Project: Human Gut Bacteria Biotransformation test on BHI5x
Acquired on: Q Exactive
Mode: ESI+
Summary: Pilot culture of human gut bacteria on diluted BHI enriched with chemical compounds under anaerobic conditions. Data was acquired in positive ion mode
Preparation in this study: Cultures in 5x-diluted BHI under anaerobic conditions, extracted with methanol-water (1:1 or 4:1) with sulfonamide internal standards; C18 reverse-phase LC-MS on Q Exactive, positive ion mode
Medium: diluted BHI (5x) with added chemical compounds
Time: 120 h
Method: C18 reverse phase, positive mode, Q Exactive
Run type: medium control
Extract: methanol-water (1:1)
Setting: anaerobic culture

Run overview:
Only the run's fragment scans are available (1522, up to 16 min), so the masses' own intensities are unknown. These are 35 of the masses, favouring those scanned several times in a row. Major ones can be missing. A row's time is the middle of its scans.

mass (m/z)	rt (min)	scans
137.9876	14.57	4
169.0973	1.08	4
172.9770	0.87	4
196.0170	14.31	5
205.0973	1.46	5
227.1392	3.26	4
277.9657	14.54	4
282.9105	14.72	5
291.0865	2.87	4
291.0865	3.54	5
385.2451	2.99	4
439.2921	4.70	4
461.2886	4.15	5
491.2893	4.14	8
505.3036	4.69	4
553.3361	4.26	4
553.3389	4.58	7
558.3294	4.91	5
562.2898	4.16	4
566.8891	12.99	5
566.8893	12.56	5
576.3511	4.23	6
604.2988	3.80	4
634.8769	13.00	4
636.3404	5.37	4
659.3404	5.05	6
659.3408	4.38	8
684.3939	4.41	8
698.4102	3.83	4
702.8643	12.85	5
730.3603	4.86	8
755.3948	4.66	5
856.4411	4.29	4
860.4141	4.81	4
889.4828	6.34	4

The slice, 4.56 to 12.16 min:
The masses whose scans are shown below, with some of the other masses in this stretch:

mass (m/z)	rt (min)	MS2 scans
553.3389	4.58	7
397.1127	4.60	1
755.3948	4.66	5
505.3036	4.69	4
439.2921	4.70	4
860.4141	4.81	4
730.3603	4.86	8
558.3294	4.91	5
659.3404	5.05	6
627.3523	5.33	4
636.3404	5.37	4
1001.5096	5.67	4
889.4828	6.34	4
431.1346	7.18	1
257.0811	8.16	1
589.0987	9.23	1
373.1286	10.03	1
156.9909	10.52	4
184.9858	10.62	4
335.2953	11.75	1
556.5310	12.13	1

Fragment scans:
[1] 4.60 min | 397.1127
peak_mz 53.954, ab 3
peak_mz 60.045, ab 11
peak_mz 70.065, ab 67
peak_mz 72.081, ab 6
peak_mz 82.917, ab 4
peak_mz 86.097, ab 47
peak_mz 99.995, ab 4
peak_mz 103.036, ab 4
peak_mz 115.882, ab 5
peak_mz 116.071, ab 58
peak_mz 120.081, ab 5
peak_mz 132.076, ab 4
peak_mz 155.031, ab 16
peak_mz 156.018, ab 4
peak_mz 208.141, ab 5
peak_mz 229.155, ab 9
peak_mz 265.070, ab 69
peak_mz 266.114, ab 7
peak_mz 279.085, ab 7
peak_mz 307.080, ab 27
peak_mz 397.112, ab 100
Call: Likely formula C17H18N4O6 ([M+Na]+, ion C17H18N4NaO6+). (p = 0.92). Likely class: Pteridines and derivatives. This ion alone may not settle the call.
Assigned peaks:
- m/z 60.045 C2H6NO+
- m/z 70.065 C4H8N+
- m/z 72.081 C4H10N+
- m/z 86.097 C5H12N+
- m/z 116.071 C5H10NO2+
- m/z 120.081 C8H10N+
- m/z 132.076 C4H10N3O2+
- m/z 155.031 C5H8NaO4+
- m/z 265.070 C12H10N4NaO2+
- m/z 266.114 C12H16N3O4+
- m/z 307.080 C14H12N4NaO3+ (loss of C3H6O3)
- m/z 397.112 precursor

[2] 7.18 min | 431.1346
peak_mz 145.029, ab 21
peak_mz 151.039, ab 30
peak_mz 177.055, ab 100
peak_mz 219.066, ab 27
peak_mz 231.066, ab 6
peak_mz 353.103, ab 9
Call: Likely formula C22H22O9 ([M+H]+, ion C22H23O9+). (p = 0.99).
Assigned peaks:
- m/z 145.029 C9H5O2+
- m/z 151.039 C8H7O3+
- m/z 177.055 C10H9O3+
- m/z 219.066 C12H11O4+
- m/z 231.066 C13H11O4+
- m/z 353.103 C20H17O6+ (loss of C2H6O3)

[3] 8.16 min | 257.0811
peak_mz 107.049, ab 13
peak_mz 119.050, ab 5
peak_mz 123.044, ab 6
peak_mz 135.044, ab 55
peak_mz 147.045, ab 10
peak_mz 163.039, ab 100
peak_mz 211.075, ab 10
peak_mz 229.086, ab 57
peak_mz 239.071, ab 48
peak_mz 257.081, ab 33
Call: Likely formula C15H12O4 ([M+H]+, ion C15H13O4+). (p = 0.80).
Assigned peaks:
- m/z 107.049 C7H7O+
- m/z 119.050 C8H7O+
- m/z 123.044 C7H7O2+
- m/z 135.044 C8H7O2+
- m/z 147.045 C9H7O2+
- m/z 163.039 C9H7O3+ (loss of C6H6O)
- m/z 229.086 C14H13O3+ (loss of CO)
- m/z 239.071 C15H11O3+ (loss of H2O)
- m/z 257.081 precursor
Possible structures for C15H12O4 [M+H]+ (probability):
- 5-hydroxy-3-(4-hydroxyphenyl)-2,3-dihydrochromen-4-one, O=C1c2c(O)cccc2OCC1c1ccc(O)cc1, p=0.07
- 2-Dehydro-O-desmethylangolensin, C=C(C(=O)c1ccc(O)cc1O)c1ccc(O)cc1, p=0.05
- something else, p=0.88

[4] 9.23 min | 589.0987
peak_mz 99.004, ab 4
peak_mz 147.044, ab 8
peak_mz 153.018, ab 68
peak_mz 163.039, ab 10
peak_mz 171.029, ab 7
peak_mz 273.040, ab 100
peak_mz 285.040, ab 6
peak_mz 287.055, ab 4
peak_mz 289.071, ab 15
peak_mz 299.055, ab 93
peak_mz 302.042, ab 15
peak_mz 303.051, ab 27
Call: Ion formula C30H21O13+; adduct and structure open. (p = 0.95).
Assigned peaks:
- m/z 147.044 C9H7O2+
- m/z 153.018 C7H5O4+
- m/z 163.039 C9H7O3+
- m/z 171.029 C7H7O5+
- m/z 273.040 C14H9O6+
- m/z 285.040 C15H9O6+
- m/z 287.055 C15H11O6+
- m/z 289.071 C15H13O6+
- m/z 299.055 C16H11O6+
- m/z 302.042 C15H10O7+•
- m/z 303.051 C15H11O7+

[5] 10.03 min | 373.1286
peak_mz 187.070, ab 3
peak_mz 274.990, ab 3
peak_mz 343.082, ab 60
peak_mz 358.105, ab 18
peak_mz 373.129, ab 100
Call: Likely formula C20H20O7 ([M+H]+, ion C20H21O7+). (p = 0.92).
Assigned peaks:
- m/z 343.082 C18H15O7+ (loss of C2H6)
- m/z 358.105 C19H18O7+•
- m/z 373.129 precursor
Possible structures for C20H20O7 [M+H]+ (probability):
- Tangeritin, COc1ccc(-c2cc(=O)c3c(OC)c(OC)c(OC)c(OC)c3o2)cc1, p=0.33
- 3,4',5,6,7-Pentamethoxyflavone, COc1ccc(-c2oc3cc(OC)c(OC)c(OC)c3c(=O)c2OC)cc1, p=0.05
- something else, p=0.62

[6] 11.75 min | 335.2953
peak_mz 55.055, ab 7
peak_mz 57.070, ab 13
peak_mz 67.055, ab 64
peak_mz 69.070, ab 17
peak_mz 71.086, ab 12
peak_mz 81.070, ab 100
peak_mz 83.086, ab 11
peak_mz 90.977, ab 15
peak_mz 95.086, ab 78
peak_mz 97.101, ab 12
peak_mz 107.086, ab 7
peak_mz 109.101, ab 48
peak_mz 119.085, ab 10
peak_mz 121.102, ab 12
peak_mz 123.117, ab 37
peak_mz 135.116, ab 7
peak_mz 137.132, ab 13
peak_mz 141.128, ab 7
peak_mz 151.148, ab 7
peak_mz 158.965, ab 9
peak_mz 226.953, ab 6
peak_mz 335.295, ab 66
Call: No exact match. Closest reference: FA 20:2;O ([M+H-H2O]+ 307.2632), shifted by +28.0313 (+C2H4). That gives C22H39O2+. Most simply C2H4 more (chain two carbons longer, or two methyls), position undetermined. Treat the relationship as a lead only.
Assigned peaks:
- m/z 55.055 C4H7+
- m/z 57.070 C4H9+
- m/z 67.055 C5H7+
- m/z 69.070 C5H9+
- m/z 71.086 C5H11+
- m/z 81.070 C6H9+
- m/z 83.086 C6H11+
- m/z 95.086 C7H11+
- m/z 97.101 C7H13+
- m/z 107.086 C8H11+
- m/z 109.101 C8H13+
- m/z 119.085 C9H11+
- m/z 121.102 C9H13+
- m/z 123.117 C9H15+
- m/z 135.116 C10H15+
- m/z 137.132 C10H17+
- m/z 141.128 C9H17O+
- m/z 151.148 C11H19+
- m/z 335.295 precursor

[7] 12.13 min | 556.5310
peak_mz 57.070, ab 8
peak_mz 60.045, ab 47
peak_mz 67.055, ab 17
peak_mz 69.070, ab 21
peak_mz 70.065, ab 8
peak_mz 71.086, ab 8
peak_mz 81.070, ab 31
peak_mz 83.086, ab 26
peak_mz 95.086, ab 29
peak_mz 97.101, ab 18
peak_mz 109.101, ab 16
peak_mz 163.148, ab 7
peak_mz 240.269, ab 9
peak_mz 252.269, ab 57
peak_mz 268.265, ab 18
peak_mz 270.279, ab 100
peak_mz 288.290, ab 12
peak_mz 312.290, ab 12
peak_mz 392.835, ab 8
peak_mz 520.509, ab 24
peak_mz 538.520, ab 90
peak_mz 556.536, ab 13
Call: Likely formula C34H69NO4 ([M+H]+, ion C34H70NO4+). (p = 0.99). Likely class: Sphingolipids.
Assigned peaks:
- m/z 57.070 C4H9+
- m/z 60.045 C2H6NO+
- m/z 67.055 C5H7+
- m/z 69.070 C5H9+
- m/z 70.065 C4H8N+
- m/z 71.086 C5H11+
- m/z 81.070 C6H9+
- m/z 83.086 C6H11+
- m/z 95.086 C7H11+
- m/z 97.101 C7H13+
- m/z 109.101 C8H13+
- m/z 163.148 C12H19+
- m/z 240.269 C16H34N+
- m/z 252.269 C17H34N+
- m/z 270.279 C17H36NO+
- m/z 288.290 C17H38NO2+
- m/z 312.290 C19H38NO2+
- m/z 520.509 C34H66NO2+ (loss of 2 H2O)
- m/z 538.520 C34H68NO3+ (loss of H2O)
- m/z 556.536 precursor

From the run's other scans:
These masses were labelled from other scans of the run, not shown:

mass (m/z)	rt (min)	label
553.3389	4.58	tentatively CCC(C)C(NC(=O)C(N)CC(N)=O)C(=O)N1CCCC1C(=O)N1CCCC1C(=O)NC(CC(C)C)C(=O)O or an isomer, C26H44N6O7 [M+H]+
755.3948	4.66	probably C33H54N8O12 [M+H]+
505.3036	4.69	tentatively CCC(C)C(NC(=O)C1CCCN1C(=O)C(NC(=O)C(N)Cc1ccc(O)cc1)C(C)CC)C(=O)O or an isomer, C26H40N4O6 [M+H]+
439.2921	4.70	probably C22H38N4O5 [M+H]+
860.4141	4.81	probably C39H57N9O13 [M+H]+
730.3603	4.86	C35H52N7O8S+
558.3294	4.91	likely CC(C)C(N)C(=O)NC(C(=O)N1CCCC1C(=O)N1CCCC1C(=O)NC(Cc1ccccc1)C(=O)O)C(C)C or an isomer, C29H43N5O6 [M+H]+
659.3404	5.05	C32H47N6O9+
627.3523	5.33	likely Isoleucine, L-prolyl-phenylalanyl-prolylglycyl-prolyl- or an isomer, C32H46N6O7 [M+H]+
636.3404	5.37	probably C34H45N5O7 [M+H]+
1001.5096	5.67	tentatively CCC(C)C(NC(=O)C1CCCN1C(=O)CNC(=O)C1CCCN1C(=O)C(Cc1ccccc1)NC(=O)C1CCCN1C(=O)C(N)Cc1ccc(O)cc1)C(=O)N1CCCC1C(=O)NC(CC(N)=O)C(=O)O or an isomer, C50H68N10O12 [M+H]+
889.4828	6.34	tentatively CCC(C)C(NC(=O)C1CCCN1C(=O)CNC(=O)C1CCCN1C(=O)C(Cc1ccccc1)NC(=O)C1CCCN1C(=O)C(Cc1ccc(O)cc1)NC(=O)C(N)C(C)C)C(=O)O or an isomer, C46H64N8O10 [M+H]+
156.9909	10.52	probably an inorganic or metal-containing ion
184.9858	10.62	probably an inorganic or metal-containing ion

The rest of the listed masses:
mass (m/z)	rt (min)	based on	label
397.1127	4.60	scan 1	probably C17H18N4O6 [M+Na]+
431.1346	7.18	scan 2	probably C22H22O9 [M+H]+
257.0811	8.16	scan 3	probably C15H12O4 [M+H]+
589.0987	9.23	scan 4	C30H21O13+
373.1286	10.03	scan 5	probably C20H20O7 [M+H]+
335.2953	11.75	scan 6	C22H39O2+
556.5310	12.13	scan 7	probably C34H69NO4 [M+H]+